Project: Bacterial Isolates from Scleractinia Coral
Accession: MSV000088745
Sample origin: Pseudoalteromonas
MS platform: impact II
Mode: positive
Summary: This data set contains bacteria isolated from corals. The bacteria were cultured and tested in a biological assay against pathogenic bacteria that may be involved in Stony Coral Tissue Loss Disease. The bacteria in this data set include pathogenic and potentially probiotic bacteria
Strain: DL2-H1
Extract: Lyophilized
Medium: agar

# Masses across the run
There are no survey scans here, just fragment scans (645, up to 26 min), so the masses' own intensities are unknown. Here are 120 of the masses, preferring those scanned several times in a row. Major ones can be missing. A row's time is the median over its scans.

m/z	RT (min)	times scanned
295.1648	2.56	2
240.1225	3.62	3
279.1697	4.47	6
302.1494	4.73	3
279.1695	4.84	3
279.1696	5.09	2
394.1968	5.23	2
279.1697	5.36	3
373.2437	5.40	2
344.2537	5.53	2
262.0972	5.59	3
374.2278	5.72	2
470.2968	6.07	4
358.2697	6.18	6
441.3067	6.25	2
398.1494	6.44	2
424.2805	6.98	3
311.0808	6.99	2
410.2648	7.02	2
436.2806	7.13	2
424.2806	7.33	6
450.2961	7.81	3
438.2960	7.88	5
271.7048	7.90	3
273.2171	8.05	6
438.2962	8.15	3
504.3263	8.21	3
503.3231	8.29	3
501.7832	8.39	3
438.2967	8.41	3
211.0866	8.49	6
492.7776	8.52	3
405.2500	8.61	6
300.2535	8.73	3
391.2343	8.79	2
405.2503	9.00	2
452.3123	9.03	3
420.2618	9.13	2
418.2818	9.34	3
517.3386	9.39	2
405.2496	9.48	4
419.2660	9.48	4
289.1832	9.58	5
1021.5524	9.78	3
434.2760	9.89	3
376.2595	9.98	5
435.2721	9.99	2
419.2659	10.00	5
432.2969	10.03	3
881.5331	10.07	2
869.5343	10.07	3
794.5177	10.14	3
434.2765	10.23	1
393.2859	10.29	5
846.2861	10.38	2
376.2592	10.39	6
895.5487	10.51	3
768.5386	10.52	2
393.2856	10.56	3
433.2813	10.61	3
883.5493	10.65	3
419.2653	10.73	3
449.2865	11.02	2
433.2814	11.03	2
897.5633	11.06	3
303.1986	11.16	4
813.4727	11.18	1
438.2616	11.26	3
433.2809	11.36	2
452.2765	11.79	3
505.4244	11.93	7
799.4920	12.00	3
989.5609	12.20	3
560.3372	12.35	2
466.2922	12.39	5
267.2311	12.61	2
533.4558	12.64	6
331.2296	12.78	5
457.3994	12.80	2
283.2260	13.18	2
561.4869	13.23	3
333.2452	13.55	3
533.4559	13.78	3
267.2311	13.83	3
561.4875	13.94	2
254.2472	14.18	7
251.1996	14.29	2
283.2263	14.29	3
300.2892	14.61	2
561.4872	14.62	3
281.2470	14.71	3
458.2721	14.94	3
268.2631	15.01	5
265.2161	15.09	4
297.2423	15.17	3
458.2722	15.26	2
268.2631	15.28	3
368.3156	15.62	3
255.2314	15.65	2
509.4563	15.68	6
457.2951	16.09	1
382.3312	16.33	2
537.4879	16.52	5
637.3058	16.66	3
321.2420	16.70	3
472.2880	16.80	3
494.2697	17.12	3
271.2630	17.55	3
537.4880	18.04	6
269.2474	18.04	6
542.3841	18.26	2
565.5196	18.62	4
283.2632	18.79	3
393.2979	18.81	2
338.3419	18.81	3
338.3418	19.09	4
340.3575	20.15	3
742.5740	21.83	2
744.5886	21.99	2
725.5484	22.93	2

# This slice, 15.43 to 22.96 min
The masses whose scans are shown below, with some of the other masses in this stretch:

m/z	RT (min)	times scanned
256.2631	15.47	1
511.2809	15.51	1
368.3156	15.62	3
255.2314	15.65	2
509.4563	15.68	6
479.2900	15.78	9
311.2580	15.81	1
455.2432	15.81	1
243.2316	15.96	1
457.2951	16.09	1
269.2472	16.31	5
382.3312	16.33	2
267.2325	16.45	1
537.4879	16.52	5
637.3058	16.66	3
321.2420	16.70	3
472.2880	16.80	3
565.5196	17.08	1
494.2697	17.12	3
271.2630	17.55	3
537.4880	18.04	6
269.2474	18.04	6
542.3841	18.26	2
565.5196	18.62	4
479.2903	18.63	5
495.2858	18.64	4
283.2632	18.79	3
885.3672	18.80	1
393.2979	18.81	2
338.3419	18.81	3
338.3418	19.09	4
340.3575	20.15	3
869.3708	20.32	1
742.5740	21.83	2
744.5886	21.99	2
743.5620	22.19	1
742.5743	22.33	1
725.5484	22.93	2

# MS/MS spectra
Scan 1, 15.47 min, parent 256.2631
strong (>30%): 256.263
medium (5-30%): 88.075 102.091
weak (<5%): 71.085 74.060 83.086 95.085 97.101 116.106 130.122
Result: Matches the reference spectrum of Palmitamide. Formula C16H33NO, ion [M+H]+, structure CCCCCCCCCCCCCCCC(N)=O. The spectrum does not place double bonds or branches.
Peaks:
  m/z 256.263 precursor
  m/z 130.122 C7H16NO+
  m/z 116.106 C6H14NO+
  m/z 102.091 C5H12NO+
  m/z 97.101 C7H13+
  m/z 95.085 C7H11+
  m/z 88.075 C4H10NO+
  m/z 83.086 C6H11+
  m/z 74.060 C3H8NO+
  m/z 71.085 C5H11+

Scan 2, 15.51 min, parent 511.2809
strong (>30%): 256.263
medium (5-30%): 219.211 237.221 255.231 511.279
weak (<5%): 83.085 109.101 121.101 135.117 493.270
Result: Ion formula probably C29H39N2O6+. The call may need more than this one scan.

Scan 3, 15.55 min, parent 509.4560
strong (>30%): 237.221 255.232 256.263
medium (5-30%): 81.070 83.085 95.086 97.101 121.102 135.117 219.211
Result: Composition C32H61O4+; not identified further.
Peaks:
  m/z 255.232 C16H31O2+
  m/z 237.221 C16H29O+
  m/z 219.211 C16H27+
  m/z 135.117 C10H15+
  m/z 121.102 C9H13+
  m/z 97.101 C7H13+
  m/z 95.086 C7H11+
  m/z 83.085 C6H11+
  m/z 81.070 C6H9+

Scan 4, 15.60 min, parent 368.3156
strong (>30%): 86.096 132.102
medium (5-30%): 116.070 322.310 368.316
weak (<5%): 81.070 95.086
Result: FA 16:1 amide of leucine, C22H41NO3, [M+H]+ (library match). Double-bond position and branching are not determined.
Peaks:
  m/z 368.316 precursor
  m/z 322.310 C21H40NO+ (CH2O2 lost)
  m/z 132.102 C6H14NO2+
  m/z 95.086 C7H11+
  m/z 86.096 C5H12N+
  m/z 81.070 C6H9+

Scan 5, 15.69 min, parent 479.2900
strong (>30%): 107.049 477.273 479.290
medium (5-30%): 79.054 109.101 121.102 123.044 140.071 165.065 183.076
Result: Ion C29H39N2O4+, likely [M+H]+ of C29H38N2O4; structure open.
Possible structures for C29H38N2O4 [M+H]+ (probability):
  Ikarugamycin, CCC1C(C)CC2C1C=CC1C3CC=CC(=O)NCCCC4NC(=O)C(=C(O)C=CC3CC12)C4=O, p=0.26
  pactamide C, CCC1CC2CC3C=CC=CC(=O)NCCCC4NC(=O)C(=C4O)C(=O)C=CC=CCC3C2C1C, p=0.13
  something else, p=0.61
Peaks:
  m/z 479.290 precursor
  m/z 183.076 C8H11N2O3+
  m/z 165.065 C8H9N2O2+
  m/z 140.071 C7H10NO2+
  m/z 123.044 C7H7O2+
  m/z 121.102 C9H13+
  m/z 109.101 C8H13+
  m/z 107.049 C7H7O+
  m/z 79.054 C6H7+

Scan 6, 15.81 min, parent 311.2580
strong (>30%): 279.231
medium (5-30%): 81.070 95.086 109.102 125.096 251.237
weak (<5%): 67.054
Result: Composition C19H35O3+; not identified further. Class: Fatty Acyls.
Peaks:
  m/z 279.231 C18H31O2+ (CH4O lost)
  m/z 251.237 C17H31O+ (C2H4O2 lost)
  m/z 125.096 C8H13O+
  m/z 109.102 C8H13+
  m/z 95.086 C7H11+
  m/z 81.070 C6H9+
  m/z 67.054 C5H7+

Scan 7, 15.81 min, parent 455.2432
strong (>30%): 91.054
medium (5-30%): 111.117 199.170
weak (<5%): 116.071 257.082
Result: Tentatively CC(C)C(=O)OCC(C)(C)C(OC(=O)c1ccccc1C(=O)OCc1ccccc1)C(C)C or a related isomer (C27H34O6, [M+H]+).
Possible structures for C27H34O6 [M+H]+ (probability):
  CC(C)C(=O)OCC(C)(C)C(OC(=O)c1ccccc1C(=O)OCc1ccccc1)C(C)C, p=0.42
  CCC(OC(=O)c1ccccc1C(=O)OCc1ccccc1)C(C)C(C)(C)OC(=O)C(C)C, p=0.08
  CCC(OC(=O)C(C)C)C(C)C(C)(C)OC(=O)c1ccccc1C(=O)OCc1ccccc1, p=0.07
  CC(COC(=O)C(C)C)CC(C)(C)COC(=O)c1ccccc1C(=O)OCc1ccccc1, p=0.05
  CC(C)C(=O)OC(C)(C)CC(C)(C)COC(=O)c1ccccc1C(=O)OCc1ccccc1, p=0.04
  something else, p=0.34
Peaks:
  m/z 199.170 C12H23O2+
  m/z 111.117 C8H15+
  m/z 91.054 C7H7+

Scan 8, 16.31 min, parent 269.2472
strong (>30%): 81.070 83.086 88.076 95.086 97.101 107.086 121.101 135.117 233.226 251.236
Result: Composition C17H33O2+; not identified further.
Peaks:
  m/z 251.236 C17H31O+ (H2O lost)
  m/z 233.226 C17H29+ (2 H2O lost)
  m/z 135.117 C10H15+
  m/z 121.101 C9H13+
  m/z 107.086 C8H11+
  m/z 97.101 C7H13+
  m/z 95.086 C7H11+
  m/z 83.086 C6H11+
  m/z 81.070 C6H9+

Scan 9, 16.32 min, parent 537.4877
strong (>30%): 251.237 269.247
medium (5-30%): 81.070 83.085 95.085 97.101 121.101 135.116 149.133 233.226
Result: Composition C34H65O4+; not identified further.
Peaks:
  m/z 269.247 C17H33O2+
  m/z 251.237 C17H31O+
  m/z 233.226 C17H29+
  m/z 149.133 C11H17+
  m/z 135.116 C10H15+
  m/z 121.101 C9H13+
  m/z 97.101 C7H13+
  m/z 95.085 C7H11+
  m/z 83.085 C6H11+
  m/z 81.070 C6H9+

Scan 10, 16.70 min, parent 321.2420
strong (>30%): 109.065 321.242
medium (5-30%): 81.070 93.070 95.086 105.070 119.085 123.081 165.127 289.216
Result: Composition C20H33O3+; not identified further.
Peaks:
  m/z 321.242 precursor
  m/z 289.216 C19H29O2+ (CH4O lost)
  m/z 165.127 C11H17O+
  m/z 123.081 C8H11O+
  m/z 119.085 C9H11+
  m/z 109.065 C7H9O+
  m/z 105.070 C8H9+
  m/z 95.086 C7H11+
  m/z 93.070 C7H9+
  m/z 81.070 C6H9+

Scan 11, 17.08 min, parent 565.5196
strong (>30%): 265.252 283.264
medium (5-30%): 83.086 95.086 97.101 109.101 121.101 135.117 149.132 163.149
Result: Composition C36H69O4+; not identified further.
Peaks:
  m/z 283.264 C18H35O2+
  m/z 265.252 C18H33O+
  m/z 163.149 C12H19+
  m/z 149.132 C11H17+
  m/z 135.117 C10H15+
  m/z 121.101 C9H13+
  m/z 109.101 C8H13+
  m/z 97.101 C7H13+
  m/z 95.086 C7H11+
  m/z 83.086 C6H11+

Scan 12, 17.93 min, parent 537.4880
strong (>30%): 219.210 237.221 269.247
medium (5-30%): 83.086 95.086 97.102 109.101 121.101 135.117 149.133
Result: Composition C34H65O4+; not identified further.
Peaks:
  m/z 269.247 C17H33O2+
  m/z 237.221 C16H29O+
  m/z 219.210 C16H27+
  m/z 149.133 C11H17+
  m/z 135.117 C10H15+
  m/z 121.101 C9H13+
  m/z 109.101 C8H13+
  m/z 97.102 C7H13+
  m/z 95.086 C7H11+
  m/z 83.086 C6H11+

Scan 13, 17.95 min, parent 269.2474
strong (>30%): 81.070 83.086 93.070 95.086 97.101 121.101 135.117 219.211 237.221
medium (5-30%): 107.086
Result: Composition C17H33O2+; not identified further. Class: Fatty Acyls. May be an in-source fragment.
Peaks:
  m/z 237.221 C16H29O+ (CH4O lost)
  m/z 219.211 C16H27+
  m/z 135.117 C10H15+
  m/z 121.101 C9H13+
  m/z 107.086 C8H11+
  m/z 97.101 C7H13+
  m/z 95.086 C7H11+
  m/z 93.070 C7H9+
  m/z 83.086 C6H11+
  m/z 81.070 C6H9+

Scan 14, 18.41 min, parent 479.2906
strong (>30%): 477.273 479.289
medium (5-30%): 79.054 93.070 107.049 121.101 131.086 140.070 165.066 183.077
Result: Ion C29H39N2O4+, likely [M+H]+ of C29H38N2O4; structure open.
Possible structures for C29H38N2O4 [M+H]+ (probability):
  Ikarugamycin, CCC1C(C)CC2C1C=CC1C3CC=CC(=O)NCCCC4NC(=O)C(=C(O)C=CC3CC12)C4=O, p=0.19
  pactamide C, CCC1CC2CC3C=CC=CC(=O)NCCCC4NC(=O)C(=C4O)C(=O)C=CC=CCC3C2C1C, p=0.13
  something else, p=0.68
Peaks:
  m/z 479.289 precursor
  m/z 183.077 C8H11N2O3+
  m/z 165.066 C8H9N2O2+
  m/z 140.070 C7H10NO2+
  m/z 131.086 C10H11+
  m/z 121.101 C9H13+
  m/z 107.049 C7H7O+
  m/z 93.070 C7H9+
  m/z 79.054 C6H7+

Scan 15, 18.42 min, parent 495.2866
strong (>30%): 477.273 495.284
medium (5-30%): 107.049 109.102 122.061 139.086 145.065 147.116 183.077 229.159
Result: Ion C29H39N2O5+, likely [M+H]+ of C29H38N2O5; structure open.
Possible structures for C29H38N2O5 [M+H]+ (probability):
  Ikarugamycin epoxide, CCC1C(C)CC2C3CC4C=CC(O)=C5C(=O)NC(CCCNC(=O)C=CCC4C3C3OC3C12)C5=O, p=0.10
  Xanthobaccin C, CCC1CC2CC3C4CC=CC(=O)NCCCC5NC(=O)C(=C5O)C(=O)C=CC4CC(=O)C3C2C1C, p=0.10
  something else, p=0.80
Peaks:
  m/z 495.284 precursor
  m/z 477.273 C29H37N2O4+ (H2O lost)
  m/z 229.159 C16H21O+
  m/z 183.077 C8H11N2O3+
  m/z 147.116 C11H15+
  m/z 145.065 C10H9O+
  m/z 139.086 C7H11N2O+
  m/z 109.102 C8H13+
  m/z 107.049 C7H7O+

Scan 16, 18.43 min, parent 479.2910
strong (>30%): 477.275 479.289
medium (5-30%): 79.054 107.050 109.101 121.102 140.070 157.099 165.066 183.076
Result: Ion C29H39N2O4+, likely [M+H]+ of C29H38N2O4; structure open.
Possible structures for C29H38N2O4 [M+H]+ (probability):
  Ikarugamycin, CCC1C(C)CC2C1C=CC1C3CC=CC(=O)NCCCC4NC(=O)C(=C(O)C=CC3CC12)C4=O, p=0.19
  pactamide C, CCC1CC2CC3C=CC=CC(=O)NCCCC4NC(=O)C(=C4O)C(=O)C=CC=CCC3C2C1C, p=0.13
  something else, p=0.68
Peaks:
  m/z 479.289 precursor
  m/z 183.076 C8H11N2O3+
  m/z 165.066 C8H9N2O2+
  m/z 140.070 C7H10NO2+
  m/z 121.102 C9H13+
  m/z 109.101 C8H13+
  m/z 107.050 C7H7O+
  m/z 79.054 C6H7+

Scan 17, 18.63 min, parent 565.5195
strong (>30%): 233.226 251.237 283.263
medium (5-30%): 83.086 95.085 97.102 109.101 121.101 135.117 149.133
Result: Composition C36H69O4+; not identified further.
Peaks:
  m/z 283.263 C18H35O2+
  m/z 251.237 C17H31O+
  m/z 233.226 C17H29+
  m/z 149.133 C11H17+
  m/z 135.117 C10H15+
  m/z 121.101 C9H13+
  m/z 109.101 C8H13+
  m/z 97.102 C7H13+
  m/z 95.085 C7H11+
  m/z 83.086 C6H11+

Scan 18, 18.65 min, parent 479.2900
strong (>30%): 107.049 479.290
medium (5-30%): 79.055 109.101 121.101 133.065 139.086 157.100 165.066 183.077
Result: Ion C29H39N2O4+, likely [M+H]+ of C29H38N2O4; structure open.
Possible structures for C29H38N2O4 [M+H]+ (probability):
  Ikarugamycin, CCC1C(C)CC2C1C=CC1C3CC=CC(=O)NCCCC4NC(=O)C(=C(O)C=CC3CC12)C4=O, p=0.18
  pactamide C, CCC1CC2CC3C=CC=CC(=O)NCCCC4NC(=O)C(=C4O)C(=O)C=CC=CCC3C2C1C, p=0.13
  something else, p=0.69
Peaks:
  m/z 479.290 precursor
  m/z 183.077 C8H11N2O3+
  m/z 165.066 C8H9N2O2+
  m/z 139.086 C7H11N2O+
  m/z 133.065 C9H9O+
  m/z 121.101 C9H13+
  m/z 109.101 C8H13+
  m/z 107.049 C7H7O+
  m/z 79.055 C6H7+

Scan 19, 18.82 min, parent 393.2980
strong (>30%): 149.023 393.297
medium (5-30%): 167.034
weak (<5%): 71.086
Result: Ion formula probably C22H42NaO4+.

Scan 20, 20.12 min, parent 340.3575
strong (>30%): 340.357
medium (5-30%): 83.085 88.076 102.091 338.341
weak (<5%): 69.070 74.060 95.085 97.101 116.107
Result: Tentatively Docosanamide, CCCCCCCCCCCCCCCCCCCCCC(N)=O or a related isomer (C22H45NO, [M+H]+).
Peaks:
  m/z 340.357 precursor
  m/z 116.107 C6H14NO+
  m/z 102.091 C5H12NO+
  m/z 97.101 C7H13+
  m/z 95.085 C7H11+
  m/z 88.076 C4H10NO+
  m/z 83.085 C6H11+
  m/z 74.060 C3H8NO+
  m/z 69.070 C5H9+

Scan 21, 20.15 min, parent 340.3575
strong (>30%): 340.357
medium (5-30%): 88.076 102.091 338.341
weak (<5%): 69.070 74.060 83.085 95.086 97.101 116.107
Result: Tentatively Docosanamide, CCCCCCCCCCCCCCCCCCCCCC(N)=O or a related isomer (C22H45NO, [M+H]+).
Peaks:
  m/z 340.357 precursor
  m/z 116.107 C6H14NO+
  m/z 102.091 C5H12NO+
  m/z 97.101 C7H13+
  m/z 95.086 C7H11+
  m/z 88.076 C4H10NO+
  m/z 83.085 C6H11+
  m/z 74.060 C3H8NO+
  m/z 69.070 C5H9+

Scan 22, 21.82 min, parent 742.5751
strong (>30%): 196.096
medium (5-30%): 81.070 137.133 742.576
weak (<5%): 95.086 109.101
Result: Ion formula probably C42H81NO7P+.
Peaks:
  m/z 742.576 precursor
  m/z 196.096 C10H14NO3+
  m/z 137.133 C10H17+
  m/z 109.101 C8H13+
  m/z 95.086 C7H11+
  m/z 81.070 C6H9+

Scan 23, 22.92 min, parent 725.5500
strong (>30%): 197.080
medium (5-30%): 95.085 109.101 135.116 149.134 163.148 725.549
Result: Small ions: 163.148 C12H19+, 135.116 C10H15+, 109.101 C8H13+, 95.085 C7H11+. No confident formula. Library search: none.

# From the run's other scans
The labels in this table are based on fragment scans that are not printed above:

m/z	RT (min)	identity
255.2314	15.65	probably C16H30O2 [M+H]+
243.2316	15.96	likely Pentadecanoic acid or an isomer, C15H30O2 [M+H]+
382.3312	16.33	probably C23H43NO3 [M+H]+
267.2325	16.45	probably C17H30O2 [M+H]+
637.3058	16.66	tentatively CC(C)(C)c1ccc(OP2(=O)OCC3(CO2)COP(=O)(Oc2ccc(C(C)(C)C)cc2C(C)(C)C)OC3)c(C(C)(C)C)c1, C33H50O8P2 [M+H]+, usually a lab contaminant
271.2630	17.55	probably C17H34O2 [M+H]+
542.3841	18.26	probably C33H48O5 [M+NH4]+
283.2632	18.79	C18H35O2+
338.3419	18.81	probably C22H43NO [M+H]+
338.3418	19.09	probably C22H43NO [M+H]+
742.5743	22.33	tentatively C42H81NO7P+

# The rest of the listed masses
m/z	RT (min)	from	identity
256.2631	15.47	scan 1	putatively Palmitamide or an isomer, C16H33NO [M+H]+, usually a lab contaminant
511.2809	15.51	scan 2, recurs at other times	tentatively C29H39N2O6+ (perhaps background, or a peak's tail)
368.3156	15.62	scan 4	putatively FA 16:1 amide of leucine, C22H41NO3 [M+H]+
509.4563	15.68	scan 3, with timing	probably [2M+H]+ of the molecule that gives 255.2314 (C16H30O2)
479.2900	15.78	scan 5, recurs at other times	probably C29H38N2O4 [M+H]+ (perhaps background, or a peak's tail)
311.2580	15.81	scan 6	C19H35O3+
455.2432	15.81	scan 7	tentatively CC(C)C(=O)OCC(C)(C)C(OC(=O)c1ccccc1C(=O)OCc1ccccc1)C(C)C or an isomer, C27H34O6 [M+H]+, usually a lab contaminant
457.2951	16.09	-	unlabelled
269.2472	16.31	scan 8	C17H33O2+
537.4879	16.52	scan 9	C34H65O4+
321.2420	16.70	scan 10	C20H33O3+
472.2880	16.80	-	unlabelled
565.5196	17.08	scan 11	C36H69O4+
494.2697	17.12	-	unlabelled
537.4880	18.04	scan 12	C34H65O4+
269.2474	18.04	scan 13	C17H33O2+
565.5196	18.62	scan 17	C36H69O4+
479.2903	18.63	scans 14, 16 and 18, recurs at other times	probably C29H38N2O4 [M+H]+ (perhaps background, or a peak's tail)
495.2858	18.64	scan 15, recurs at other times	probably C29H38N2O5 [M+H]+ (perhaps background, or a peak's tail)
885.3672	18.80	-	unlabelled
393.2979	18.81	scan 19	tentatively C22H42NaO4+
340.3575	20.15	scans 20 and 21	tentatively Docosanamide or an isomer, C22H45NO [M+H]+, usually a lab contaminant
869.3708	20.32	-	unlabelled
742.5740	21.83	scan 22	tentatively C42H81NO7P+
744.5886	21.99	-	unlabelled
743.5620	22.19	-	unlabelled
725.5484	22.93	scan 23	unlabelled

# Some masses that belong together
- At 15.65 min, 2 masses probably come from one molecule, C16H30O2: 255.2314 [M+H]+ and 509.4563 [2M+H]+.